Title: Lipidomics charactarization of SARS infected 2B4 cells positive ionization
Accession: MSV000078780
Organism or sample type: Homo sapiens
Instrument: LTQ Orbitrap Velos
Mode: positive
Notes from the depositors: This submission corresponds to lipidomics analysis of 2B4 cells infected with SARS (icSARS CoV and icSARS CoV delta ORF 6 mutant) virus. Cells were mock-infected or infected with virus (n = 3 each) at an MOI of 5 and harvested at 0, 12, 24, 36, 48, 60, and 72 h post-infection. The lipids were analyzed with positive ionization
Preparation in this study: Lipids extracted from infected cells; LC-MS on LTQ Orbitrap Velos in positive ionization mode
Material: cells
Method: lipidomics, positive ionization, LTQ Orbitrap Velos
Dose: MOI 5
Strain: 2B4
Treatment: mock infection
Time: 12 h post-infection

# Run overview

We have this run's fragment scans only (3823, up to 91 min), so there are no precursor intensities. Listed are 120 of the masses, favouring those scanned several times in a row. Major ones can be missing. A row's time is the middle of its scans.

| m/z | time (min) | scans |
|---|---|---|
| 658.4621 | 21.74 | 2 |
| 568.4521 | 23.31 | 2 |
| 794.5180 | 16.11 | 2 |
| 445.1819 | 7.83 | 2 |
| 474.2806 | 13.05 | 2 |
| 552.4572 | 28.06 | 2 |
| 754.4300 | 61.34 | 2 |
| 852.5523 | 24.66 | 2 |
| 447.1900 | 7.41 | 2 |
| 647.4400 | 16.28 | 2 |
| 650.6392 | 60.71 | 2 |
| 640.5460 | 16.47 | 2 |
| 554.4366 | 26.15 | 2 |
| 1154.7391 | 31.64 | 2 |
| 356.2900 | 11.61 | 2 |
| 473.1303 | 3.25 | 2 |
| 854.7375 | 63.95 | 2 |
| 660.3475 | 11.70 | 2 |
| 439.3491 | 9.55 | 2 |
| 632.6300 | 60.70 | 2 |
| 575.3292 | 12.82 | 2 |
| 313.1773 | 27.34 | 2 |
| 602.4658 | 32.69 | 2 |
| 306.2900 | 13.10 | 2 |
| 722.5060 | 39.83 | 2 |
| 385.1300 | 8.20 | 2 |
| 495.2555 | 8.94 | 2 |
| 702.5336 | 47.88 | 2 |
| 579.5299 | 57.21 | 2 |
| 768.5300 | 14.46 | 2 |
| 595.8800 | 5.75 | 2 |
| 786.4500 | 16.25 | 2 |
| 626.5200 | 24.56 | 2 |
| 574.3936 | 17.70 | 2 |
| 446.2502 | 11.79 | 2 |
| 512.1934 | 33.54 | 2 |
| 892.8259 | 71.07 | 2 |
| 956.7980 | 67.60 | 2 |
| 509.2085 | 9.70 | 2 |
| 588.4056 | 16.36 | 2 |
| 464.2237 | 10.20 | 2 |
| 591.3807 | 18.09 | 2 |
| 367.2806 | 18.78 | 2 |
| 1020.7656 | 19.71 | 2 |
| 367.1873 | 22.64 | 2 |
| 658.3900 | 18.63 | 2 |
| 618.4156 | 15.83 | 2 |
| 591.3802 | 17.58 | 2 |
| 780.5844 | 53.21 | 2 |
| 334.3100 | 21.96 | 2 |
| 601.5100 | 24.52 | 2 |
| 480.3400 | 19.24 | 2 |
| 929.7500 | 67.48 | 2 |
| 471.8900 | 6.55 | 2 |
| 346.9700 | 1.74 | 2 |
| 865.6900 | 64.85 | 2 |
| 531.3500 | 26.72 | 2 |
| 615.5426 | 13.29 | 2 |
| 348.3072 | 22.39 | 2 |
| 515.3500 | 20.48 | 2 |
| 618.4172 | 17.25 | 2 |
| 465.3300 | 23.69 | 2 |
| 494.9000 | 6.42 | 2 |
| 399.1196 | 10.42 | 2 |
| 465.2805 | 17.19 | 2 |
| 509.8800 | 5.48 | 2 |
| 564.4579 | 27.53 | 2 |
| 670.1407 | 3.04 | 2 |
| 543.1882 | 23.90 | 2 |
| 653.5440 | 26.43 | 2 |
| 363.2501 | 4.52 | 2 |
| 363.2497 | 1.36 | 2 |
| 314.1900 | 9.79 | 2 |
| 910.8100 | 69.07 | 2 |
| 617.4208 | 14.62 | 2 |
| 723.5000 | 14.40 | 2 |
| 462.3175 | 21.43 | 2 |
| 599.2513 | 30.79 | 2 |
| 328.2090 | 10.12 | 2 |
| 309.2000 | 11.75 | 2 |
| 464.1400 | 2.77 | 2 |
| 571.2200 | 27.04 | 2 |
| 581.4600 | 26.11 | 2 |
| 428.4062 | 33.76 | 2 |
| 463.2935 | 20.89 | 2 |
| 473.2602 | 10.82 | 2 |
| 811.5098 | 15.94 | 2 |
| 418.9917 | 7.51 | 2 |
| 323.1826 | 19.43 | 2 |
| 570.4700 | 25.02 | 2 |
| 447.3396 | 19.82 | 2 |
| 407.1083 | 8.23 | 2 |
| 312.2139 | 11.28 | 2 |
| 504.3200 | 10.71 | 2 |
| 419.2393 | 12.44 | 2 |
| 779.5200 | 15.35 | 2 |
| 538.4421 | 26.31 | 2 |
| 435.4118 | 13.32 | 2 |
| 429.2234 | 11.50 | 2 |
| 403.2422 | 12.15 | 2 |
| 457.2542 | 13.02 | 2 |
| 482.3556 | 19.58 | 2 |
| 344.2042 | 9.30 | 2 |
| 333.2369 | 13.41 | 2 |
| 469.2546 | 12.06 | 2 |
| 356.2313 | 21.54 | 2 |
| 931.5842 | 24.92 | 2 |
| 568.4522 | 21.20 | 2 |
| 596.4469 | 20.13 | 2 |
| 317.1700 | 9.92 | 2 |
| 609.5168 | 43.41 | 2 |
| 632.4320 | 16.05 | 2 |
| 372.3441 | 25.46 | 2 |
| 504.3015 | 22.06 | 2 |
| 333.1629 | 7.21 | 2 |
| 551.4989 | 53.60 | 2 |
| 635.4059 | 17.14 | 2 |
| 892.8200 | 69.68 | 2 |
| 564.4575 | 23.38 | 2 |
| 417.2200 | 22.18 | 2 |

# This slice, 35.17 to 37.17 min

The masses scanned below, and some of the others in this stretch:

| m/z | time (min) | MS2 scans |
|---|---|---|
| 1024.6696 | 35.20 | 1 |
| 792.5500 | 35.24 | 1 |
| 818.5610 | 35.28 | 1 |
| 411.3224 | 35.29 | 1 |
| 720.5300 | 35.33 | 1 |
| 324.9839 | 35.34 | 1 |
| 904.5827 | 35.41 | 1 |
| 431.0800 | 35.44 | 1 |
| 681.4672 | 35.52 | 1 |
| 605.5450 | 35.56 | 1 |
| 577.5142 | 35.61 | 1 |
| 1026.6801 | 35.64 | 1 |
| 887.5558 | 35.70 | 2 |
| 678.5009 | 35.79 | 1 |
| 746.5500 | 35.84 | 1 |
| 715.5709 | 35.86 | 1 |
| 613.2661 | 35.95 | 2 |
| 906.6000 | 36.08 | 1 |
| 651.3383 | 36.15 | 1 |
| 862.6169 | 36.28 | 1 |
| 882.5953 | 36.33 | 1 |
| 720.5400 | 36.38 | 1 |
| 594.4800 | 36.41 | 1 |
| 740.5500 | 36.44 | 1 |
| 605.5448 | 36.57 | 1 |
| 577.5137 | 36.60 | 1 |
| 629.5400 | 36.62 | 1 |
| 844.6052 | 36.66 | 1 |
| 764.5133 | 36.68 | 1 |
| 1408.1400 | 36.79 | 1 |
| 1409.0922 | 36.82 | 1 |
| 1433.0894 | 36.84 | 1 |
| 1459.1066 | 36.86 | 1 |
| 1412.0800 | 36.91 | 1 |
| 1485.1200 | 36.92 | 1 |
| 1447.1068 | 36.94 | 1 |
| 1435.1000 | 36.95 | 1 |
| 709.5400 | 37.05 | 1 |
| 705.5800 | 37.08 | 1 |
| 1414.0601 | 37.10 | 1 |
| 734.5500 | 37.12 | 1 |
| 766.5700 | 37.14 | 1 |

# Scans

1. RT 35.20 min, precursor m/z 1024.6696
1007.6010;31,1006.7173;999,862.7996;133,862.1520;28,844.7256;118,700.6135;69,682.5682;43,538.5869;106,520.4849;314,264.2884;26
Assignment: Ion formula probably C52H98NO18+. A better scan would help confirm this. Some main peaks are unassigned, so the spectrum may be mixed.

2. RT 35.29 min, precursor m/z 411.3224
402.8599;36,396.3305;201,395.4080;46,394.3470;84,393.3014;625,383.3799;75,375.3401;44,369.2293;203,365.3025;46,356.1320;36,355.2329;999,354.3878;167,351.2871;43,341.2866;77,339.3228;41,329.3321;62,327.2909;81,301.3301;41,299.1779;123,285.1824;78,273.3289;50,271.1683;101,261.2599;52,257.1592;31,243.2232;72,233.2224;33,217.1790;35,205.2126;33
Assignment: Ion formula probably C28H43O2+. A better scan would help confirm this.

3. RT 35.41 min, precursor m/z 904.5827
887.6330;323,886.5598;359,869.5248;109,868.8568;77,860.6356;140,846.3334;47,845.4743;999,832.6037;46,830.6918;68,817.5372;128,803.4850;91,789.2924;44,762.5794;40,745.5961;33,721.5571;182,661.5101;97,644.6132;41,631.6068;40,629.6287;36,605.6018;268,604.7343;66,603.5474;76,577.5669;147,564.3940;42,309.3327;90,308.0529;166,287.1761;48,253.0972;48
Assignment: Ion formula probably C47H87NO13P+. A better scan would help confirm this.

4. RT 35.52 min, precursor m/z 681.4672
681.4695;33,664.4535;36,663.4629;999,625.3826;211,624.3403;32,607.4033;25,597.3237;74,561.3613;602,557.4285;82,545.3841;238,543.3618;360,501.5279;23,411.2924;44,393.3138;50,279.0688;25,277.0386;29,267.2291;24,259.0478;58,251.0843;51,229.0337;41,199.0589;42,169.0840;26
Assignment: Ion formula probably C42H65O7+.

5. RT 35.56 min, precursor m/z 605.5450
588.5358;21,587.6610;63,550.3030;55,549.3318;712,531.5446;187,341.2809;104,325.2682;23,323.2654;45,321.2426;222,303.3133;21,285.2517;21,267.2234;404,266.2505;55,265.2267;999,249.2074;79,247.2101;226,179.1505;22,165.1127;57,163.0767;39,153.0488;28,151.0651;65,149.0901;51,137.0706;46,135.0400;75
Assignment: Ion formula probably C39H73O4+. A better scan would help confirm this.

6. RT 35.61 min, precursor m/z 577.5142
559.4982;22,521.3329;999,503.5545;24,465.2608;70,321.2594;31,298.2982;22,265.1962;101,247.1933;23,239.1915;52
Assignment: Ion formula probably C37H69O4+. A better scan would help confirm this. Some main peaks are unassigned, so the spectrum may be mixed.

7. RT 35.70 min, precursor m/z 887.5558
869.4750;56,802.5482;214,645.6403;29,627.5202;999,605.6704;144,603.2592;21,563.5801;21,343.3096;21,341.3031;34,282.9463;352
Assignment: Probably PI 38:4, C47H83O13P, as [M+H]+. Confidence 0.72.
Peak formulas, by exact mass:
- m/z 282.9463 C6H4O11P+

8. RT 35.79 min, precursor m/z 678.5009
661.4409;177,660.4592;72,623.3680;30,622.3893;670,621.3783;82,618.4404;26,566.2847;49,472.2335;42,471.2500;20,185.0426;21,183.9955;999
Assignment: Composition C36H73NO8P+; not identified further. A better scan would help confirm this.

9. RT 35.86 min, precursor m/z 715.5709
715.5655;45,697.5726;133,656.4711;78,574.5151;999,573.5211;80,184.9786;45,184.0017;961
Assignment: Candidate ion formulas, none certain: C47H75N2O3+ 0.18. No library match.

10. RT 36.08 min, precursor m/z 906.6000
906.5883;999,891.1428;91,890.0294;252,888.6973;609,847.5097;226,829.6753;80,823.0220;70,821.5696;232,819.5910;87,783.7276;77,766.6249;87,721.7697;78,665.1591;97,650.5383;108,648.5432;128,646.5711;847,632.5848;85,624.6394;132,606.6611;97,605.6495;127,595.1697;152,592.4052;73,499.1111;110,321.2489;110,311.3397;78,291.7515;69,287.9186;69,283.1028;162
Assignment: Ion formula probably C47H89NO13P+.

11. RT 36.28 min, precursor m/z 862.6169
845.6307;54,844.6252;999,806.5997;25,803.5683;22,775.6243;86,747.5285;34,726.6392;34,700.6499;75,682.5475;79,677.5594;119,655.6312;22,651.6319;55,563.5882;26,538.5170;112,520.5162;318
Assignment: Ion formula probably C46H88NO13+. A better scan would help confirm this. Some main peaks are unassigned, so the spectrum may be mixed.

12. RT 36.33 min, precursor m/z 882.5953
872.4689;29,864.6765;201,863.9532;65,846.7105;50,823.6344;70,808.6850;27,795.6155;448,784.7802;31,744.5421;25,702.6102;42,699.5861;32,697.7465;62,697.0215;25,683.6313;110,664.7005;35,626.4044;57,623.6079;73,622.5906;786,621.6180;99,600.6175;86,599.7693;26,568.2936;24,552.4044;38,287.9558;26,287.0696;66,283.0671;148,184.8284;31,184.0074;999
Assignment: Ion formula probably C52H85NO8P+. A better scan would help confirm this.

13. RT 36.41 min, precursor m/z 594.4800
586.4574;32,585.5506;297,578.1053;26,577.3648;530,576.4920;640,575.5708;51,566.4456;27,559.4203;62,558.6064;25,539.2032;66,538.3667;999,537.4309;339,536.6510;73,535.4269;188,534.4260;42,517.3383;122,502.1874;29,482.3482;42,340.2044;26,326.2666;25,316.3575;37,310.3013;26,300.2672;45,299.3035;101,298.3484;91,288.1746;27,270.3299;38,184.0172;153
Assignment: Composition C32H69NO6P+; not identified further. A better scan would help confirm this. Some main peaks are unassigned, so the spectrum may be mixed.

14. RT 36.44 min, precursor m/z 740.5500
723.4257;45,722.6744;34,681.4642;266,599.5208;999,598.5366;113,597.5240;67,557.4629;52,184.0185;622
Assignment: Ion formula probably C42H79NO7P+. A better scan would help confirm this.

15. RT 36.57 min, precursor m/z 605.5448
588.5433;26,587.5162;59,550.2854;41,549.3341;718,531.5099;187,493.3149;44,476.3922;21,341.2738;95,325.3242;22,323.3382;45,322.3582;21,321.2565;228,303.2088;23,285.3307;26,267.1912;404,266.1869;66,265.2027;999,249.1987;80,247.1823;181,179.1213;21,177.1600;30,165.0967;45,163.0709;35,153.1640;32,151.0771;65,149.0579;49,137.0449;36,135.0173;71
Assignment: Composition C39H73O4+; not identified further. A better scan would help confirm this.

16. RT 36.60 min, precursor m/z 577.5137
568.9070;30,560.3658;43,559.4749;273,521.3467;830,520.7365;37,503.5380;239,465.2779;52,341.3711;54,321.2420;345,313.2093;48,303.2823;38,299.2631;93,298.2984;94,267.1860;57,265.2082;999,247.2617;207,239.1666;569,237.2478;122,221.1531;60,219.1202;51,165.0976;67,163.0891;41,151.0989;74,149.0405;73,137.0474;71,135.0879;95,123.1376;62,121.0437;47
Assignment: Ion formula probably C37H69O4+. A better scan would help confirm this.

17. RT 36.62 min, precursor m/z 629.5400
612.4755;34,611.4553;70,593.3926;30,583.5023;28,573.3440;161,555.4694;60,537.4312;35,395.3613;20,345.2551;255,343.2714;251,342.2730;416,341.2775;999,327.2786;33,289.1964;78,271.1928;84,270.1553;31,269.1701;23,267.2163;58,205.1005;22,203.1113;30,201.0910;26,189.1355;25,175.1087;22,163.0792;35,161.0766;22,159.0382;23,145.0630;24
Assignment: Candidate ion formulas, none certain: C36H73N2O6+ 0.13. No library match.

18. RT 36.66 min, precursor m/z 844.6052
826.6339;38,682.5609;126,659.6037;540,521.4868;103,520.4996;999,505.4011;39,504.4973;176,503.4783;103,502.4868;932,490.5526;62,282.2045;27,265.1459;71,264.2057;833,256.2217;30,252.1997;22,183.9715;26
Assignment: Ion formula probably C46H86NO12+.

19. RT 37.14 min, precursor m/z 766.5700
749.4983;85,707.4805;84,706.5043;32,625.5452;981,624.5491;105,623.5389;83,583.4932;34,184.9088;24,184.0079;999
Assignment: Ion formula probably C44H81NO7P+.

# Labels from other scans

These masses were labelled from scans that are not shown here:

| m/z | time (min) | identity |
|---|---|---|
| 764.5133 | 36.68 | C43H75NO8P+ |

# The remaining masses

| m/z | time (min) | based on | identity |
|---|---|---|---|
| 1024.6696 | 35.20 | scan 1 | tentatively C52H98NO18+ (the spectrum may be mixed) |
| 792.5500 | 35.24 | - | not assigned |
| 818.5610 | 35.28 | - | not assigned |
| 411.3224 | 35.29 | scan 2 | tentatively C28H43O2+ |
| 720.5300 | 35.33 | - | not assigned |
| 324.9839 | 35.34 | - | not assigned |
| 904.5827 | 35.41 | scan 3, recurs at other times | tentatively C47H87NO13P+ (perhaps background, or a peak's tail) |
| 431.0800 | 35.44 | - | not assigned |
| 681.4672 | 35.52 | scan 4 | tentatively C42H65O7+ |
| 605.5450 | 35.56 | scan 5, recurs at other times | tentatively C39H73O4+ (perhaps background, or a peak's tail) |
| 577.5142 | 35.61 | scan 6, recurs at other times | tentatively C37H69O4+ (the spectrum may be mixed) (perhaps background, or a peak's tail) |
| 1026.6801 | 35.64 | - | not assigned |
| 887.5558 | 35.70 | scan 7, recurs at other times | likely PI 38:4, C47H83O13P [M+H]+ (perhaps background, or a peak's tail) |
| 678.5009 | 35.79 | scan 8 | probably C36H73NO8P+ |
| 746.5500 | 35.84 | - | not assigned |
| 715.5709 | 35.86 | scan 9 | not assigned |
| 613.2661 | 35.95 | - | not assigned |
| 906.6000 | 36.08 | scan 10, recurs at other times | tentatively C47H89NO13P+ (perhaps background, or a peak's tail) |
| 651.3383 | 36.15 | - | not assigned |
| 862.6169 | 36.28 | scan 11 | tentatively C46H88NO13+ (the spectrum may be mixed) |
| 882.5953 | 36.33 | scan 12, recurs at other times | tentatively C52H85NO8P+ (perhaps background, or a peak's tail) |
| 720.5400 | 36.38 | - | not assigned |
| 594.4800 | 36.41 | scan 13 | probably C32H69NO6P+ (the spectrum may be mixed) |
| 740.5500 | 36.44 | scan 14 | tentatively C42H79NO7P+ |
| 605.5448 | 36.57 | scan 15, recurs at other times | probably C39H73O4+ (perhaps background, or a peak's tail) |
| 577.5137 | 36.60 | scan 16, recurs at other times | tentatively C37H69O4+ (perhaps background, or a peak's tail) |
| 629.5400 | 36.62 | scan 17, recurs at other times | not assigned (perhaps background, or a peak's tail) |
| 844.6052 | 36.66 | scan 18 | tentatively C46H86NO12+ |
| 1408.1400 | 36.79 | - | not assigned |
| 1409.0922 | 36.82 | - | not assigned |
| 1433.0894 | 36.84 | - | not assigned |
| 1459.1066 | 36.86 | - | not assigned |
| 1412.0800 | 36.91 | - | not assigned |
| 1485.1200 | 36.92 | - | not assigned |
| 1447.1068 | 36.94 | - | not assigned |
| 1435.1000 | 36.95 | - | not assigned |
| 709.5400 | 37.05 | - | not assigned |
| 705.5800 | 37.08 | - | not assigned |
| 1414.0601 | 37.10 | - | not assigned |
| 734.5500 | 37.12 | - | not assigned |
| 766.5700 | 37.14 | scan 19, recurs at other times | tentatively C44H81NO7P+ (perhaps background, or a peak's tail) |